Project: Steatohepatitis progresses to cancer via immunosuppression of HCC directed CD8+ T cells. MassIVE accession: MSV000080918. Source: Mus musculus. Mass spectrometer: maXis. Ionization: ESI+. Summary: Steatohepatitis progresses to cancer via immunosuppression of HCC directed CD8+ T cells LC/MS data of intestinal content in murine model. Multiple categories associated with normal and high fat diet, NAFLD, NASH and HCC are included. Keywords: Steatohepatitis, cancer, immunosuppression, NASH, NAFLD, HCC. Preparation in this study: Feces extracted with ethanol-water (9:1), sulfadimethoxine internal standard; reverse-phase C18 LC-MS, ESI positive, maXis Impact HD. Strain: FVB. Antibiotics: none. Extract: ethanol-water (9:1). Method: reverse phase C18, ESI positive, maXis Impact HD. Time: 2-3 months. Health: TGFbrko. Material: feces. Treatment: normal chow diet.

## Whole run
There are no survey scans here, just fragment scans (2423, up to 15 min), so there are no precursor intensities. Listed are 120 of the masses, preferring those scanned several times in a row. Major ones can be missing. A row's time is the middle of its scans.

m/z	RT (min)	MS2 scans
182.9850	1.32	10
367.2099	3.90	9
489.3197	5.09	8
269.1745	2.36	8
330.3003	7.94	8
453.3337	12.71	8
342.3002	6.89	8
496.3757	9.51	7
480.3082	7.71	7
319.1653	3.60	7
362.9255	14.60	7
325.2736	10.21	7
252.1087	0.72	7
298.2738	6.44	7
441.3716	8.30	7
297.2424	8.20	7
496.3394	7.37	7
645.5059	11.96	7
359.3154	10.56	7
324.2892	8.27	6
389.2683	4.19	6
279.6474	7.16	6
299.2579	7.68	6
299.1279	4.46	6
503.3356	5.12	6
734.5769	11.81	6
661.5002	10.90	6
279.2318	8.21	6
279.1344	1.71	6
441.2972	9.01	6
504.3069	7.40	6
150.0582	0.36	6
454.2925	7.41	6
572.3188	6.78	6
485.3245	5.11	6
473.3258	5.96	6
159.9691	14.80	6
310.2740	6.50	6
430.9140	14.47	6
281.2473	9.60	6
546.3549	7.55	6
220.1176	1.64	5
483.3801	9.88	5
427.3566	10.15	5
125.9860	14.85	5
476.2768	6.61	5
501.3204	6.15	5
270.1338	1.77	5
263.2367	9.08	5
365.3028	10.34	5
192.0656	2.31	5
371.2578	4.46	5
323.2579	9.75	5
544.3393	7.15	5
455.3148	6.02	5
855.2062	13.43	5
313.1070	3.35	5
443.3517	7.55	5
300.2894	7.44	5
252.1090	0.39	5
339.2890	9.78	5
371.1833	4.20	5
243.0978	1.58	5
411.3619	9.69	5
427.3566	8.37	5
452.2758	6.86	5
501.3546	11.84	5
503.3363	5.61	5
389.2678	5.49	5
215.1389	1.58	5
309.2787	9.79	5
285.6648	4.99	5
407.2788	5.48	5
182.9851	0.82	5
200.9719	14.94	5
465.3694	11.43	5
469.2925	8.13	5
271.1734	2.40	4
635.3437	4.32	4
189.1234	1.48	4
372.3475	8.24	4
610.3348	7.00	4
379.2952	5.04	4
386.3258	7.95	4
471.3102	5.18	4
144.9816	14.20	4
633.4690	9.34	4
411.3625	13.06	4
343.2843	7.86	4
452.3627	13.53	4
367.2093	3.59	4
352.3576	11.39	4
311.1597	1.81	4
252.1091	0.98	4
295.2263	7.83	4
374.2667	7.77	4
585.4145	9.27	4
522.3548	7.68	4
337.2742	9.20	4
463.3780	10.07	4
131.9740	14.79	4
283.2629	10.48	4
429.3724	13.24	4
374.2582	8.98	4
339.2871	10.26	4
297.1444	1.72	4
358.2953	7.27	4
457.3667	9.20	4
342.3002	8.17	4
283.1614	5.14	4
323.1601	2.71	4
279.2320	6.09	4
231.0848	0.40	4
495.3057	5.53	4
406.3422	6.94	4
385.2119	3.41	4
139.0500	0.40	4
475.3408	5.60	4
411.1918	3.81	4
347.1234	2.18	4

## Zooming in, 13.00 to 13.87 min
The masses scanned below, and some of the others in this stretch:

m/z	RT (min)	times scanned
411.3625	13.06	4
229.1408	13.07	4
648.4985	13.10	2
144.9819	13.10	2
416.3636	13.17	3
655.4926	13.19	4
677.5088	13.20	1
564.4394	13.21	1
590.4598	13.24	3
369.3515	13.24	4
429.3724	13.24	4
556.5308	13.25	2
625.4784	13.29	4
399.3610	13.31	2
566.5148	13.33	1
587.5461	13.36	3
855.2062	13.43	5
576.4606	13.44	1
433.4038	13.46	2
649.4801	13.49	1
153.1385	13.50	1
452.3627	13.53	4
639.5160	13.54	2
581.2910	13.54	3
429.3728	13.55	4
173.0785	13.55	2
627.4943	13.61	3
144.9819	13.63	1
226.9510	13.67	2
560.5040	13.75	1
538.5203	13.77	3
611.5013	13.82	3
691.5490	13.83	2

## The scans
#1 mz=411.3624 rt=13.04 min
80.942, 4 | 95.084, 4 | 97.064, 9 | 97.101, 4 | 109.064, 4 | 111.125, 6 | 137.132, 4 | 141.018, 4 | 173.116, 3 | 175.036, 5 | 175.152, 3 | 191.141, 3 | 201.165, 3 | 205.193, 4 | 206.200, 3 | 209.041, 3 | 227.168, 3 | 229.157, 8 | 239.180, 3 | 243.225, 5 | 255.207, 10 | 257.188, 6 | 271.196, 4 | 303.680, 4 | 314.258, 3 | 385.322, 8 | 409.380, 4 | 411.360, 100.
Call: Ion formula probably C29H47O+. A better scan would help confirm this.

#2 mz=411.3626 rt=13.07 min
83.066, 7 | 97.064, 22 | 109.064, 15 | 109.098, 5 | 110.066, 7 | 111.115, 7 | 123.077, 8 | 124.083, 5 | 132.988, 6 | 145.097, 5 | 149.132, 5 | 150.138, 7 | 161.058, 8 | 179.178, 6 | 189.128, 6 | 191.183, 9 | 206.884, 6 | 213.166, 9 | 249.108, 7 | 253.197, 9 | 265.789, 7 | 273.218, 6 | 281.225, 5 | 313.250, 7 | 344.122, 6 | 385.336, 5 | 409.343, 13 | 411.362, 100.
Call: Ion formula probably C29H47O+.

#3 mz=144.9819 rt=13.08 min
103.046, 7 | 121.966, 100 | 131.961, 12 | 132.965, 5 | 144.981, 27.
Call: Likely inorganic or metal-containing ion. Estimated probability 0.65.

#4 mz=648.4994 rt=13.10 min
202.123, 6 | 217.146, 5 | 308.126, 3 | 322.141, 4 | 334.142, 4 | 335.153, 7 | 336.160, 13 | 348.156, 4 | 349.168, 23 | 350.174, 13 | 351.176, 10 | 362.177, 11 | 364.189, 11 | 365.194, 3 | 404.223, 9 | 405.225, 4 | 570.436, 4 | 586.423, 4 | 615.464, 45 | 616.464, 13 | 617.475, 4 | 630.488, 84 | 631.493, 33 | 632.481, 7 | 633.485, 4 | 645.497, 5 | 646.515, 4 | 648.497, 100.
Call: Ion formula probably C42H66NO4+. Estimated probability 0.57.
Assigned peaks: 202.123 C13H16NO+; 334.142 C21H20NO3+; 336.160 C21H22NO3+; 349.168 C22H23NO3+•; 350.174 C22H24NO3+; 364.189 C23H26NO3+; 586.423 C39H56NO3+; 615.464 C41H61NO3+•; 630.488 C42H64NO3+ loss of H2O; 648.497 C42H66NO4+ (precursor)

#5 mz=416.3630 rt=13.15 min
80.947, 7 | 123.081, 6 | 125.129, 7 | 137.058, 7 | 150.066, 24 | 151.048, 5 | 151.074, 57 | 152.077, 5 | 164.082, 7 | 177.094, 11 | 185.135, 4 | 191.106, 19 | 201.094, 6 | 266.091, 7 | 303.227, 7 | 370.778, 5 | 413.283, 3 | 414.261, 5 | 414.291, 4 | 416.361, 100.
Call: Ranked ion formulas (unconfirmed): C26H46N3O+ 0.10.

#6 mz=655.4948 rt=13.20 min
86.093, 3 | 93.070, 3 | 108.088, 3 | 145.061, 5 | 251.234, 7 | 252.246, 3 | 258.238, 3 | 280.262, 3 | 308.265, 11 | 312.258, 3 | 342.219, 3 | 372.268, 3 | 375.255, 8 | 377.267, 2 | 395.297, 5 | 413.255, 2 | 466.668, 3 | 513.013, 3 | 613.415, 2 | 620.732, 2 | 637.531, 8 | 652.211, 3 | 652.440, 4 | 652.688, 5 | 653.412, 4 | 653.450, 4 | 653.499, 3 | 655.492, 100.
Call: Small ions: 145.061 C5H9N2O3+, 93.070 C7H9+.

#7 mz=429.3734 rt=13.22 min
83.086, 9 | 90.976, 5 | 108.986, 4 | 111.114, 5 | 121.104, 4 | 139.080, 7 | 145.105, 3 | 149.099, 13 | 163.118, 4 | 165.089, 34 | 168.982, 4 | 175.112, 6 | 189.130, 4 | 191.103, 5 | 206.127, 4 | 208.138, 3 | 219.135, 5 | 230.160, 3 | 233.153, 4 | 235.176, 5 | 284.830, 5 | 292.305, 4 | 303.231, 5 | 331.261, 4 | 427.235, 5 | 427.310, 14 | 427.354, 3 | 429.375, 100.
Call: Small ions: 83.086 C6H11+.

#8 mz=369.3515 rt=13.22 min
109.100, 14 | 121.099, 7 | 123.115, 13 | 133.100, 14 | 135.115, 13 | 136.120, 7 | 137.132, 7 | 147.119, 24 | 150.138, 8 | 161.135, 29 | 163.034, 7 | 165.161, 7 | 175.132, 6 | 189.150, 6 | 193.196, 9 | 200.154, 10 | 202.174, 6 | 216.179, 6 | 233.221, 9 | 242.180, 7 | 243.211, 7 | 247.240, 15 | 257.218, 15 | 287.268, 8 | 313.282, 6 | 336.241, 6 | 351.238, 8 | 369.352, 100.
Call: Ion formula C27H45+; adduct and structure open.

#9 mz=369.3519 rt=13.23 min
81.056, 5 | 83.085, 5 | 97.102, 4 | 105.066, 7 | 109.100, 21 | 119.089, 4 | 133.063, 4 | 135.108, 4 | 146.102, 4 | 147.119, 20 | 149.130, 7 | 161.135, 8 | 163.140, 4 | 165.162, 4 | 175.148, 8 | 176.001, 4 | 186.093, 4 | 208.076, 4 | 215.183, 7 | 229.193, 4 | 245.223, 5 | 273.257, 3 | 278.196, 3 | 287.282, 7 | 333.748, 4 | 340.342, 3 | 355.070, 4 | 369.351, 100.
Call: Ion formula probably C27H45+.

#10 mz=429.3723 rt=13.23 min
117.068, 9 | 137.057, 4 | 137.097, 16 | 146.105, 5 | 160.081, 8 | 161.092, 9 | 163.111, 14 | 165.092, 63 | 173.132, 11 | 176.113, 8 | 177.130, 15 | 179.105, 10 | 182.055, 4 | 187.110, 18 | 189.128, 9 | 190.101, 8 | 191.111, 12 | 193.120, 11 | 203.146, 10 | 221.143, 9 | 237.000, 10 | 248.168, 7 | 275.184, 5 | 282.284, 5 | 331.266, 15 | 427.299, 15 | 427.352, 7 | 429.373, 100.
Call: Ion formula C29H49O2+; adduct and structure open.

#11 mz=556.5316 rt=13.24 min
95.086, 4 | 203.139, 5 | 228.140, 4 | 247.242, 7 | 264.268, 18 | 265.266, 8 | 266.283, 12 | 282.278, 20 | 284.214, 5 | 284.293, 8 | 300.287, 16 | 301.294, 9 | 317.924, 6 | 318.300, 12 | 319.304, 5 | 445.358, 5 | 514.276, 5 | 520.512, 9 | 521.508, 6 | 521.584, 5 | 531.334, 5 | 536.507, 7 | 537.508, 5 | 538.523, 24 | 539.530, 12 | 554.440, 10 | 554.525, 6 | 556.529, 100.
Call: Ion formula C34H70NO4+; adduct and structure open. A better scan would help confirm this.

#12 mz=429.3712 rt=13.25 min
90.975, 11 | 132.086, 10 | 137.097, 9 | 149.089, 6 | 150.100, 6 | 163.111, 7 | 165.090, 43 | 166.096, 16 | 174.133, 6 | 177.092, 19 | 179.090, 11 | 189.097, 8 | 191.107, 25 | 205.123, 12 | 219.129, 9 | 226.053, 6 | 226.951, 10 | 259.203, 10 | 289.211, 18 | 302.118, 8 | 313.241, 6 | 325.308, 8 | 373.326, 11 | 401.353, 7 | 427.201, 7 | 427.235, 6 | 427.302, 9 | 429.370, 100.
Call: Ion formula probably C29H49O2+.

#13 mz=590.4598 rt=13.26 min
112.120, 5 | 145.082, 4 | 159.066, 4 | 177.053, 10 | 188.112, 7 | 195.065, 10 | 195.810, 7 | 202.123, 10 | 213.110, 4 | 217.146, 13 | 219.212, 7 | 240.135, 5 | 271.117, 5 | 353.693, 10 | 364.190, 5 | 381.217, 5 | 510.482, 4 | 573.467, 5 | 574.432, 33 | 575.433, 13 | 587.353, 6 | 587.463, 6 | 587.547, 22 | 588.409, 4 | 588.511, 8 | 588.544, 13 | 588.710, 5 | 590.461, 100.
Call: Small ions: 159.066 C8H7N4+.

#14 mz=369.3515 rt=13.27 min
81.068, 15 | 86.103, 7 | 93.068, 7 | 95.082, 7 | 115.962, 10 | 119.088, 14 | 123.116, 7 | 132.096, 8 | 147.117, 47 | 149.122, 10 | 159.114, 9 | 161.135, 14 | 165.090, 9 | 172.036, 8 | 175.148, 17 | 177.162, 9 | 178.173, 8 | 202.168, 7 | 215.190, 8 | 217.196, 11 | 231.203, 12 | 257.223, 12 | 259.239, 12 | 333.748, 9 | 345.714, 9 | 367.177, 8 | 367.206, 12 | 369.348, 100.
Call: Small ions: 147.117 C11H15+, 123.116 C9H15+.

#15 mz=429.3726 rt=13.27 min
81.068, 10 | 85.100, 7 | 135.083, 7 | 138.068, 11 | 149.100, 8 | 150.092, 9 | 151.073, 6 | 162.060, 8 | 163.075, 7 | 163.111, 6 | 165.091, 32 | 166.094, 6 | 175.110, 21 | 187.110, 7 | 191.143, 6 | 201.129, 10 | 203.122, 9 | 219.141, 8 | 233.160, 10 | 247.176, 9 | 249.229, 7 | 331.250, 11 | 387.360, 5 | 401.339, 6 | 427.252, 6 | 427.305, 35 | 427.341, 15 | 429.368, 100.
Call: Precursor loses C2H2O to 387.360. Small ions: 165.091 C10H13O2+, 150.092 C9H12NO+, 85.100 C6H13+.

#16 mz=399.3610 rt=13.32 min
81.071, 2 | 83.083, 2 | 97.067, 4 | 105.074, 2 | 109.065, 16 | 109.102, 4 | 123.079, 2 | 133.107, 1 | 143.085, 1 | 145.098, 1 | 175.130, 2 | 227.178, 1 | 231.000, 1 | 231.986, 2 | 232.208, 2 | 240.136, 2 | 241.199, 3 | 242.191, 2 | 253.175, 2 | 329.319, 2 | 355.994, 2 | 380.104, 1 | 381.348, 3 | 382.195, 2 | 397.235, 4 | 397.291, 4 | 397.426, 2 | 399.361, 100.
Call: Ion formula C28H47O+; adduct and structure open. A better scan would help confirm this.

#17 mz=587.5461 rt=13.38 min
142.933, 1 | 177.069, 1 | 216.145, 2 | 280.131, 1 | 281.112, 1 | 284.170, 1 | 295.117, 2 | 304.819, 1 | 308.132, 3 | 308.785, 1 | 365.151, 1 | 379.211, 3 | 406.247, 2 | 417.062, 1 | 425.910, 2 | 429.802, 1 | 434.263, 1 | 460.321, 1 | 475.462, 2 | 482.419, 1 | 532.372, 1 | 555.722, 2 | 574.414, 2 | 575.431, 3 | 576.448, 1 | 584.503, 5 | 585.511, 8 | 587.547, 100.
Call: Ion formula probably C36H72N2NaO2+. This ion alone may not settle the call.

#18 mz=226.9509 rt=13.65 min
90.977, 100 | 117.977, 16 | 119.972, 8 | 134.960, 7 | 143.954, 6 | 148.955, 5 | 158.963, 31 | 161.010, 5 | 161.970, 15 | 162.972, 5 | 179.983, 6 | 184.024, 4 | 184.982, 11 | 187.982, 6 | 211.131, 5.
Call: Likely salt cluster ion. Estimated probability 0.80.

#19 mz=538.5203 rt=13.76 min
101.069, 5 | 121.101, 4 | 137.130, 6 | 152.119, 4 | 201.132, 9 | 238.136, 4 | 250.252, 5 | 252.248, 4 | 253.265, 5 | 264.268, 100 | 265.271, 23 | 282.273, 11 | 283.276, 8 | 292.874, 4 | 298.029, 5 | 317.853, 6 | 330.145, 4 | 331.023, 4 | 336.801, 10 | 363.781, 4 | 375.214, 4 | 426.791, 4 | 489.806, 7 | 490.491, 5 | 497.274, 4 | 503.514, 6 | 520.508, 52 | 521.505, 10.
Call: Probably Cer 34:1;O2, C34H67NO3, as [M+H]+. Estimated probability 0.75.
Assigned peaks: 121.101 C9H13+; 250.252 C17H32N+; 264.268 C18H34N+; 520.508 C34H66NO2+ loss of H2O

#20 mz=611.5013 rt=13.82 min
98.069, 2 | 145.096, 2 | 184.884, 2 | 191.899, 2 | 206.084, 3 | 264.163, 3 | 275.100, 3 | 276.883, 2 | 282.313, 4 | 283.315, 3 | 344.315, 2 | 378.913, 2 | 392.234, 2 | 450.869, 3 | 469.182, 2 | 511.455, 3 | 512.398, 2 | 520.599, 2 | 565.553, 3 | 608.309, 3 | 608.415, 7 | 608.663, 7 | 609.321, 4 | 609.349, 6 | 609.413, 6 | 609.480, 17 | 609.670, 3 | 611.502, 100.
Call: Ion formula probably C40H67O4+. A better scan would help confirm this.

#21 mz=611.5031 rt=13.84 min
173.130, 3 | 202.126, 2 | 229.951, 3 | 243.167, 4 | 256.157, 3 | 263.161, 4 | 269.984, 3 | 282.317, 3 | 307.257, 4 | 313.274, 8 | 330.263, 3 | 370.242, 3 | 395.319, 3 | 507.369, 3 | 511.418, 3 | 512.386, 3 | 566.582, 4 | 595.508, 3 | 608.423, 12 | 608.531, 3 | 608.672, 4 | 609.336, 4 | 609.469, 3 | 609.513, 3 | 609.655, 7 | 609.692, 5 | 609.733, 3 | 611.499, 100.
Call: Ion formula probably C40H67O4+. A better scan would help confirm this.

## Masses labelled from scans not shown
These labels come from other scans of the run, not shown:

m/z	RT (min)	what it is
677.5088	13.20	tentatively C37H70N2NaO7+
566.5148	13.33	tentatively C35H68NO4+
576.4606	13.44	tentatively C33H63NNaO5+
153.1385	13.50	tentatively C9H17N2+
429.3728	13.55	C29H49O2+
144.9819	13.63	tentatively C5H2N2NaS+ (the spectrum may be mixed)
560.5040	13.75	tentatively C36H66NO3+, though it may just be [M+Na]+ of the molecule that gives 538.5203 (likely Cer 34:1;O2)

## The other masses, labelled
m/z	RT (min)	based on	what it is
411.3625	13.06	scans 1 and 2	tentatively C29H47O+
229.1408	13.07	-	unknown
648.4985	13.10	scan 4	tentatively C42H66NO4+
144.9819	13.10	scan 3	probably an inorganic or metal-containing ion
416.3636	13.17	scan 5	unknown
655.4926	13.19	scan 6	unknown
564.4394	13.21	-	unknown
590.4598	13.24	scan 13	unknown
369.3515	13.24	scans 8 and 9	probably C27H45+
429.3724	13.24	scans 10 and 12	probably C29H49O2+
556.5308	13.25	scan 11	probably C34H70NO4+
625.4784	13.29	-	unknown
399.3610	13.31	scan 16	probably C28H47O+
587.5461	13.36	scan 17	tentatively C36H72N2NaO2+
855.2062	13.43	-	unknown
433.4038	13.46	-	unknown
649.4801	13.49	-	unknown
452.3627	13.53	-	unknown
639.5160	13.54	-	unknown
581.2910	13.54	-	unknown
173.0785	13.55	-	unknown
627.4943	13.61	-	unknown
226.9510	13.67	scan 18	probably a salt cluster ion
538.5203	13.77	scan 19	likely Cer 34:1;O2, C34H67NO3 [M+H]+
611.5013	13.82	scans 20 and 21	tentatively C40H67O4+
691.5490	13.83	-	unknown